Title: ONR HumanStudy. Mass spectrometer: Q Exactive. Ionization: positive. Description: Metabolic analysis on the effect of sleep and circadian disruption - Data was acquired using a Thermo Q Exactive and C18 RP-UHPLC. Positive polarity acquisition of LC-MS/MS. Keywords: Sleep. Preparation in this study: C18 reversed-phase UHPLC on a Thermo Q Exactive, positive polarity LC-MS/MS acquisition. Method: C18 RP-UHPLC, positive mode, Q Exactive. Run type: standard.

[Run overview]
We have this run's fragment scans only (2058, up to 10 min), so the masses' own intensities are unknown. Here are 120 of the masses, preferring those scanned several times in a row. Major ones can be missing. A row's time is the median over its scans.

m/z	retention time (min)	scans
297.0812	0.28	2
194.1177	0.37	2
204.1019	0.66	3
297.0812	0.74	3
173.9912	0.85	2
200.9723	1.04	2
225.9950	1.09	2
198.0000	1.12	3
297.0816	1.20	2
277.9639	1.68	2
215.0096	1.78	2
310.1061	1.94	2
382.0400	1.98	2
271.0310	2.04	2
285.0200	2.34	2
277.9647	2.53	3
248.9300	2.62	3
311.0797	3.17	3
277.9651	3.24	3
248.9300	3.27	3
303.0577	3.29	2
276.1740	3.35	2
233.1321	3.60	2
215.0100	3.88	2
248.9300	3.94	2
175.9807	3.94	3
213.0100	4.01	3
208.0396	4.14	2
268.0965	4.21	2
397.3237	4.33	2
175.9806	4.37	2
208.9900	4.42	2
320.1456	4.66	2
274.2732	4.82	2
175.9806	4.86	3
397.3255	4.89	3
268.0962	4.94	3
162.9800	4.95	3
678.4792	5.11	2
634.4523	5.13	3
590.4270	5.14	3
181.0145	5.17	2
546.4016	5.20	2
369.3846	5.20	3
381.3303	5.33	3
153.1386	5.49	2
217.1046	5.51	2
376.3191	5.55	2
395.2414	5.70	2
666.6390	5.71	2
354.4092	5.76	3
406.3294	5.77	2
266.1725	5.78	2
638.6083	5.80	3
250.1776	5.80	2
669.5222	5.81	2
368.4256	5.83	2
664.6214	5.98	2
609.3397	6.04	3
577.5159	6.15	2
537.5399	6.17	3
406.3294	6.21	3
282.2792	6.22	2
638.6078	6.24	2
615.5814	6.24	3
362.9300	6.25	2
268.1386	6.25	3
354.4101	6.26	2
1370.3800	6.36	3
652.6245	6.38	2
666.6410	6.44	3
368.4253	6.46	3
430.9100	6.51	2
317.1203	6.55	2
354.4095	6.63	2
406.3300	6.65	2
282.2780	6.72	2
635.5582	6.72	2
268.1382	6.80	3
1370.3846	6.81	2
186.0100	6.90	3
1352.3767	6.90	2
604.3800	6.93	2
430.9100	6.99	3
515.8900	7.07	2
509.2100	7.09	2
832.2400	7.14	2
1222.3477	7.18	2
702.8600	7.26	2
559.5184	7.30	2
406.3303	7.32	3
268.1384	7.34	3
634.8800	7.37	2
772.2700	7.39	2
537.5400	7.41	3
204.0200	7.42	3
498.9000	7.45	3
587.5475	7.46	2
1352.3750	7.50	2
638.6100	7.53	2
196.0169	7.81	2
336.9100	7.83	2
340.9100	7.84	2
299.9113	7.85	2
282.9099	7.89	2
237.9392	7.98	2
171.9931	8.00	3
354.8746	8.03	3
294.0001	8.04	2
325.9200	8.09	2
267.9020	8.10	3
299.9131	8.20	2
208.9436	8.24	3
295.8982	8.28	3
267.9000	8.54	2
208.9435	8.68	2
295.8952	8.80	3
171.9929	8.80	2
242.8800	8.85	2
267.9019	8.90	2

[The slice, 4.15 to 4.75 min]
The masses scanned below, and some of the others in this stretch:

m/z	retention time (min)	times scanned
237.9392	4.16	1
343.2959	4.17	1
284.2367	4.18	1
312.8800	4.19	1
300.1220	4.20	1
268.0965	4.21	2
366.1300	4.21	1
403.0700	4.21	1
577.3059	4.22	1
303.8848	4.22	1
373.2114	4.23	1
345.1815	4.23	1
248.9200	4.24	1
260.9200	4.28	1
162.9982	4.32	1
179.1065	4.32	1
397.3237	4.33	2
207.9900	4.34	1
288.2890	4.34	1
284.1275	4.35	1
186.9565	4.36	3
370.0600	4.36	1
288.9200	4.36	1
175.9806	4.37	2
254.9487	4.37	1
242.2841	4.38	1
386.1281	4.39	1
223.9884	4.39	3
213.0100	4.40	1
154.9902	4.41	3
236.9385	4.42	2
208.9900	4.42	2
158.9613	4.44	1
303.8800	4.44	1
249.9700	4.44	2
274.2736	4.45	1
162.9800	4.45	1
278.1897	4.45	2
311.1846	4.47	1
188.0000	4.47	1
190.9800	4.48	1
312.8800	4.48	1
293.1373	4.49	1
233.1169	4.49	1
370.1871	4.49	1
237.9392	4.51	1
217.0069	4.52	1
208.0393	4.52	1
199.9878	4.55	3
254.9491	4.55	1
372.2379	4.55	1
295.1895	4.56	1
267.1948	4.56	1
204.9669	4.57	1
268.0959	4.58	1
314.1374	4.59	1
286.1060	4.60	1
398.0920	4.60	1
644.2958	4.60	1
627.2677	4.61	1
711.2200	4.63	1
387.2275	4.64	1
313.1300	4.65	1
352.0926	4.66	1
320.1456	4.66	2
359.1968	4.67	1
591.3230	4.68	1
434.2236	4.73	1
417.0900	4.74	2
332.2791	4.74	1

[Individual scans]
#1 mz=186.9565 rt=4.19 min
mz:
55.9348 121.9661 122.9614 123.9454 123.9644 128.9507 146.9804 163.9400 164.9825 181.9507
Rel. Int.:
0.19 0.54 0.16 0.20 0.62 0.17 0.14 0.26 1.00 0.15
Likely inorganic or metal-containing ion. Estimated probability 0.80.

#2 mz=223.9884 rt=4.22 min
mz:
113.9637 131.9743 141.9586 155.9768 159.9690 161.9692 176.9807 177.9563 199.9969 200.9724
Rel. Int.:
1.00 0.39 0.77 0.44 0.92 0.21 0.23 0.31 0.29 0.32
Likely inorganic or metal-containing ion. Estimated probability 0.80.

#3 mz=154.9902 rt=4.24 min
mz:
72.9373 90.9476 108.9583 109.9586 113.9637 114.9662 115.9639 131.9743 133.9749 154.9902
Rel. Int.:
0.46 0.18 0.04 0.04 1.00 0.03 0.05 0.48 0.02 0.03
Likely inorganic or metal-containing ion. Estimated probability 0.80.

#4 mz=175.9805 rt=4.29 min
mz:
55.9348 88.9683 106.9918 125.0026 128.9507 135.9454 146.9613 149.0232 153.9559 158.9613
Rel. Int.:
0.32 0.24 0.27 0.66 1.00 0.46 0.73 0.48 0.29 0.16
Likely inorganic or metal-containing ion. Estimated probability 0.80.

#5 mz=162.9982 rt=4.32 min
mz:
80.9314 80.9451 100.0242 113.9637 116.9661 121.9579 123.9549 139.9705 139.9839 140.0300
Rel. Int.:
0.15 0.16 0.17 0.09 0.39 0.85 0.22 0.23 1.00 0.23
Likely inorganic or metal-containing ion. A better scan would help confirm this. Estimated probability 0.77.

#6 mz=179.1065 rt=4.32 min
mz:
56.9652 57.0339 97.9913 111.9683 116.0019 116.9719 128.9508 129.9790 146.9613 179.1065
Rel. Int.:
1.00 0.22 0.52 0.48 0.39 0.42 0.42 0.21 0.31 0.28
Ion formula probably C11H15O2+. A better scan would help confirm this. Much of the strong signal is not assigned to this ion.

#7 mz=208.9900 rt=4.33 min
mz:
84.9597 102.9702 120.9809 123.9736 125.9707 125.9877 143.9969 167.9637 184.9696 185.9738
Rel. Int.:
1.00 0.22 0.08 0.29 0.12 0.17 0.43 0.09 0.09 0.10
Likely inorganic or metal-containing ion. Estimated probability 0.80.

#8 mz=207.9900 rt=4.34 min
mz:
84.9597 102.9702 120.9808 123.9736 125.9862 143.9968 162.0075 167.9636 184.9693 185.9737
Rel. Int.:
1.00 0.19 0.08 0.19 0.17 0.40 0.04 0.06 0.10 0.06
Likely inorganic or metal-containing ion. Estimated probability 0.80.

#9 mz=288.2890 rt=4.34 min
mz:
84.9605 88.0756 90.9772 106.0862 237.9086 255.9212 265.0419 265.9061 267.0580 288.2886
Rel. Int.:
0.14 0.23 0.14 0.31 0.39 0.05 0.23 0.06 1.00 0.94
Ion formula probably C17H38NO2+. Much of the strong signal is not assigned to this ion.

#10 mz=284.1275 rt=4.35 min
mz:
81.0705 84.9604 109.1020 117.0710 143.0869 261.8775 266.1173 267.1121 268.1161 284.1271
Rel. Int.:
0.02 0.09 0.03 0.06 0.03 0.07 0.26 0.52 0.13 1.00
Ion formula probably C17H18NO3+. This spectrum alone may not be enough to confirm it.

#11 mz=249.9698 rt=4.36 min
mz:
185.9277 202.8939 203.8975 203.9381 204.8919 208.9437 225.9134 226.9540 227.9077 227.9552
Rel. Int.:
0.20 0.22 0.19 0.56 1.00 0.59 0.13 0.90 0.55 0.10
Likely inorganic or metal-containing ion. Estimated probability 0.80.

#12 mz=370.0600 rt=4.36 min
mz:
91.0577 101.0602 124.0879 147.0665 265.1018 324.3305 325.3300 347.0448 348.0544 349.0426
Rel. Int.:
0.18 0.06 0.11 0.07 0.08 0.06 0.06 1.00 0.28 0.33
No confident match or formula.

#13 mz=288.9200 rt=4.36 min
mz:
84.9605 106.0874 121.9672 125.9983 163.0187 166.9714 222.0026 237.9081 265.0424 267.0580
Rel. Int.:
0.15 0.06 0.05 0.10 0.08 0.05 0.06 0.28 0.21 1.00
Likely inorganic or metal-containing ion. Estimated probability 0.80.

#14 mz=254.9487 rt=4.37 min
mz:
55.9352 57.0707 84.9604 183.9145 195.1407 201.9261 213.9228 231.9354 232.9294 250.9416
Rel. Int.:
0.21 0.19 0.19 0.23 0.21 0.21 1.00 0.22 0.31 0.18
Likely inorganic or metal-containing ion. Estimated probability 0.80.

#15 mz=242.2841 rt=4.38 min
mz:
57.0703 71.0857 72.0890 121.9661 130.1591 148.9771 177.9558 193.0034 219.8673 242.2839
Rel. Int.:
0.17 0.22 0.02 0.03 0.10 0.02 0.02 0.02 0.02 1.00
The ion is C16H36N+. A better scan would help confirm this. Estimated probability 0.96.
Peaks: 242.2839: C16H36N+ (precursor) | 130.1591: C8H20N+ | 71.0857: C5H11+ | 57.0703: C4H9+

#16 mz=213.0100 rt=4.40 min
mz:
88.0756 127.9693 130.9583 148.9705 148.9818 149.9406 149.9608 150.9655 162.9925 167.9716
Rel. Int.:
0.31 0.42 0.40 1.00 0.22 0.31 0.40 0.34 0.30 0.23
Likely inorganic or metal-containing ion. Estimated probability 0.80.

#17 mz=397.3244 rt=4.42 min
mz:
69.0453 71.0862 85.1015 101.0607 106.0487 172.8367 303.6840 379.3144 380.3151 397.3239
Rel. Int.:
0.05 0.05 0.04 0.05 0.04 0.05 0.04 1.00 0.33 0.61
Losses from the precursor: H2O to 379.3144.

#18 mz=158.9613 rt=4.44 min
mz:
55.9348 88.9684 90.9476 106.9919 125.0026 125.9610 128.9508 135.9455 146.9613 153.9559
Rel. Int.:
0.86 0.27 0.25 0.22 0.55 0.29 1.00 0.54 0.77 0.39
Likely salt cluster ion. Estimated probability 0.80.

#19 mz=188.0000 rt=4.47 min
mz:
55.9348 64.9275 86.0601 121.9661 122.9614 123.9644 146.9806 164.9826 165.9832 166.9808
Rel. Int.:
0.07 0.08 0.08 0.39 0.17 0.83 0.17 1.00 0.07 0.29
Likely inorganic or metal-containing ion. Estimated probability 0.80.

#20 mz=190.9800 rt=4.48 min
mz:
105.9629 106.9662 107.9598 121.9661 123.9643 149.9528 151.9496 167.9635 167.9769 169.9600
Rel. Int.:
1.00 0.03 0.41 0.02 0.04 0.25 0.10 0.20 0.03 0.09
Likely inorganic or metal-containing ion. Estimated probability 0.80.

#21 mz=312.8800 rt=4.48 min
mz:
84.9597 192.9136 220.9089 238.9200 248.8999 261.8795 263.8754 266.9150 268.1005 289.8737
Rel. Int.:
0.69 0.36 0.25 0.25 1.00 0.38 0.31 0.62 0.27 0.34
Likely inorganic or metal-containing ion. Estimated probability 0.80.

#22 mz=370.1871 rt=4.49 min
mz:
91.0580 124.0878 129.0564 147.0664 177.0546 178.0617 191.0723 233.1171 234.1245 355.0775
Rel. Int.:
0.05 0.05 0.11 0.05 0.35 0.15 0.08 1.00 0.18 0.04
No annotation.

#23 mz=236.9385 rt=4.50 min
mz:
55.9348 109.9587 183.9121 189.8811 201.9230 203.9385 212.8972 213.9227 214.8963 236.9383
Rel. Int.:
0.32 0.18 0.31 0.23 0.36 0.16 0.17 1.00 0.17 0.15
Likely inorganic or metal-containing ion. Estimated probability 0.80.

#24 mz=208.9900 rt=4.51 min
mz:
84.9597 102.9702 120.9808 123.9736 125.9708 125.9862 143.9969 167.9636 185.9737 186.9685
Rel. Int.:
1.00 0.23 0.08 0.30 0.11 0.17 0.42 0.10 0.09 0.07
Likely inorganic or metal-containing ion. Estimated probability 0.80.

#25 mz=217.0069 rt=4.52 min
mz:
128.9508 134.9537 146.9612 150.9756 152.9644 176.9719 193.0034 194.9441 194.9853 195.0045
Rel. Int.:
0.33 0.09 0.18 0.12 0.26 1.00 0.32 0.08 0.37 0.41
Likely inorganic or metal-containing ion. Estimated probability 0.80.

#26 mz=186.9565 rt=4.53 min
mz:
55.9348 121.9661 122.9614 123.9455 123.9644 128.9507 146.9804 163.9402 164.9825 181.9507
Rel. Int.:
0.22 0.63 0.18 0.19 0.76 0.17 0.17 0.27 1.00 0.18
Likely inorganic or metal-containing ion. Estimated probability 0.80.

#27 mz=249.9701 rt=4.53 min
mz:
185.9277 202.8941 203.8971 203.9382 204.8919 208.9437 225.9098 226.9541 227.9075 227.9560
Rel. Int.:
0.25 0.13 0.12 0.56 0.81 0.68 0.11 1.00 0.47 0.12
Likely inorganic or metal-containing ion. Estimated probability 0.80.

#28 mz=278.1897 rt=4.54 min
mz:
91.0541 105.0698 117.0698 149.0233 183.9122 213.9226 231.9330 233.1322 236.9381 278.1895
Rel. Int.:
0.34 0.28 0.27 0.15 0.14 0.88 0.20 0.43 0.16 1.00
The ion is C20H24N+.

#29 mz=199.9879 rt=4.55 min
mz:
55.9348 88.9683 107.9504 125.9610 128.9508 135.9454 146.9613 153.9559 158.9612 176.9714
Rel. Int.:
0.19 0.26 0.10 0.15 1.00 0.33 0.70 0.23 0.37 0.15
Likely inorganic or metal-containing ion. Estimated probability 0.80.

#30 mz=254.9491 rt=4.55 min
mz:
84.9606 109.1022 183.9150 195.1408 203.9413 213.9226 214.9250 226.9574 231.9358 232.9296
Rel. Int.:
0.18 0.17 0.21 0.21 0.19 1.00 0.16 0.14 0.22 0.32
Likely inorganic or metal-containing ion. Estimated probability 0.80.

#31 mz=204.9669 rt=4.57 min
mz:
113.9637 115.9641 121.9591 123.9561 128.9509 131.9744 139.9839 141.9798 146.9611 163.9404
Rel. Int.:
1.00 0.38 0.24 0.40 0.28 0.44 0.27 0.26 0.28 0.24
Reads as iron adduct ion (FeC5H6N2O2Na+). Estimated probability 0.95.

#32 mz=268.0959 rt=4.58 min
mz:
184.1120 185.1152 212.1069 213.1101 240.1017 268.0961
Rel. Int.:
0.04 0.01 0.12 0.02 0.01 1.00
The ion is C16H14NO3+. Estimated probability 0.99.
Peaks: 268.0961: C16H14NO3+ (precursor) | 240.1017: C15H14NO2+ (CO lost) | 212.1069: C14H14NO+ (C2O2 lost) | 184.1120: C13H14N+ (C3O3 lost)

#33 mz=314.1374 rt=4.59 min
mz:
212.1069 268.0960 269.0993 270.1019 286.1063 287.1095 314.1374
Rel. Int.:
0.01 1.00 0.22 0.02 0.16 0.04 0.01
C18H19NO4, seen as [M+H]+; assigned to Coumarin 314, CCOC(=O)c1cc2cc3c4c(c2oc1=O)CCCN4CCC3. Estimated probability 0.93. Class: Coumarins and derivatives.
Chance of each structure for C18H19NO4 [M+H]+: Coumarin 314, CCOC(=O)c1cc2cc3c4c(c2oc1=O)CCCN4CCC3 0.93 | not listed 0.07
Peaks: 314.1374: C18H20NO4+ (precursor) | 286.1063: C16H16NO4+ (C2H4 lost) | 268.0960: C16H14NO3+ (C2H6O lost)

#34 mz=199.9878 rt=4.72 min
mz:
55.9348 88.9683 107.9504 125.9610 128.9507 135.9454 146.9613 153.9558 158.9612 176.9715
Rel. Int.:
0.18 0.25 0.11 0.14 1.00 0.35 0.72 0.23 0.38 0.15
Likely inorganic or metal-containing ion. Estimated probability 0.80.

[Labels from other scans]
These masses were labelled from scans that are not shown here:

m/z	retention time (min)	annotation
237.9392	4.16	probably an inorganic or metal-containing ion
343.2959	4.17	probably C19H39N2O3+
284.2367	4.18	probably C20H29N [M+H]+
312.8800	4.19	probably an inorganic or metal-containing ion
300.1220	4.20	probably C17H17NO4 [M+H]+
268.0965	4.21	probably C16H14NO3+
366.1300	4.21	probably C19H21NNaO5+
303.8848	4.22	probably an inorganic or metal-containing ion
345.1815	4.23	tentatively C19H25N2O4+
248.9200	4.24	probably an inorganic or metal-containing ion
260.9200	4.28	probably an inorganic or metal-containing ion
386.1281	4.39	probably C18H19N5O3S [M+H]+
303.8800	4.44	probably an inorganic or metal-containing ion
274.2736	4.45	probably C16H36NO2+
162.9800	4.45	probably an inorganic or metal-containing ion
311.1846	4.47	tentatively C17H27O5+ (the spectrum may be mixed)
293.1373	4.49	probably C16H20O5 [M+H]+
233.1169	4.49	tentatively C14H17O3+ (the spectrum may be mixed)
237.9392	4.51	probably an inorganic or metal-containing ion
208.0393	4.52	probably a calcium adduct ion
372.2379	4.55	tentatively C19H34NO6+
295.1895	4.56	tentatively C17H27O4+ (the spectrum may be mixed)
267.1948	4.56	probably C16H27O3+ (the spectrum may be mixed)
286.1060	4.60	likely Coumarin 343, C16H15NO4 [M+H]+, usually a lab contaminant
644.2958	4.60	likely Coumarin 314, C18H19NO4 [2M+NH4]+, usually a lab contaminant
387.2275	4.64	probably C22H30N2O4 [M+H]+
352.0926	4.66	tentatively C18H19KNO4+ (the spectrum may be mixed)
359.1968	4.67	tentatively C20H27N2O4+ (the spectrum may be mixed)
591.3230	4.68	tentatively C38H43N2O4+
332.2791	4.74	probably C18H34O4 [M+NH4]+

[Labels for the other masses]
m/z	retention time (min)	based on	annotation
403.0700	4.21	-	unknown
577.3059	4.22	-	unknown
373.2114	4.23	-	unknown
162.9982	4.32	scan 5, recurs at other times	probably an inorganic or metal-containing ion (perhaps background, or a peak's tail)
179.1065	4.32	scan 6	tentatively C11H15O2+ (the spectrum may be mixed)
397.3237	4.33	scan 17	unknown
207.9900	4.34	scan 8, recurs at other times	probably an inorganic or metal-containing ion (perhaps background, or a peak's tail)
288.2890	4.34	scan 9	tentatively C17H38NO2+ (the spectrum may be mixed)
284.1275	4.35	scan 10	tentatively C17H18NO3+
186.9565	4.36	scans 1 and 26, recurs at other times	probably an inorganic or metal-containing ion (perhaps background, or a peak's tail)
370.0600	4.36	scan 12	unknown
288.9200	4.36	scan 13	probably an inorganic or metal-containing ion
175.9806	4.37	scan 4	probably an inorganic or metal-containing ion
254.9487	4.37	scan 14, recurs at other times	probably an inorganic or metal-containing ion (perhaps background, or a peak's tail)
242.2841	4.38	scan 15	probably C16H36N+
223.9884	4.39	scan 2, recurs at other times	probably an inorganic or metal-containing ion (perhaps background, or a peak's tail)
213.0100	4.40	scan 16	probably an inorganic or metal-containing ion
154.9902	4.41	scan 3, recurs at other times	probably an inorganic or metal-containing ion (perhaps background, or a peak's tail)
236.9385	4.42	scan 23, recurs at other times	probably an inorganic or metal-containing ion (perhaps background, or a peak's tail)
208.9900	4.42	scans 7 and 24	probably an inorganic or metal-containing ion
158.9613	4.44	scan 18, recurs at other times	probably a salt cluster ion (perhaps background, or a peak's tail)
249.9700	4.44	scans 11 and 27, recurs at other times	probably an inorganic or metal-containing ion (perhaps background, or a peak's tail)
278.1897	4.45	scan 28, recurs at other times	probably C20H24N+ (perhaps background, or a peak's tail)
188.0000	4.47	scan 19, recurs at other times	probably an inorganic or metal-containing ion (perhaps background, or a peak's tail)
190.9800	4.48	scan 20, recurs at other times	probably an inorganic or metal-containing ion (perhaps background, or a peak's tail)
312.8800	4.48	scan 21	probably an inorganic or metal-containing ion
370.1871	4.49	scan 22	unknown
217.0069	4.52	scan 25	probably an inorganic or metal-containing ion
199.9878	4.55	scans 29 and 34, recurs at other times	probably an inorganic or metal-containing ion (perhaps background, or a peak's tail)
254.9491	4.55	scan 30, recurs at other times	probably an inorganic or metal-containing ion (perhaps background, or a peak's tail)
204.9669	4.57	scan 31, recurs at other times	probably an iron adduct ion (perhaps background, or a peak's tail)
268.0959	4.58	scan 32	C16H14NO3+
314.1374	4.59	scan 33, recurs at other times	Coumarin 314, C18H19NO4 [M+H]+, usually a lab contaminant (perhaps background, or a peak's tail)
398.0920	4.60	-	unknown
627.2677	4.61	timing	probably [2M+H]+ of the molecule that gives 644.2958 (likely Coumarin 314), usually a lab contaminant
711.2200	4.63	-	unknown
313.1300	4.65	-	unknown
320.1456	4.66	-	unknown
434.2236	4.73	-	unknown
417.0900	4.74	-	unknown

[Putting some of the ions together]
- At 4.60 min, 2 masses probably come from one molecule, likely Coumarin 314 (C18H19NO4), usually a lab contaminant: 644.2958 [2M+NH4]+ and 627.2677 [2M+H]+.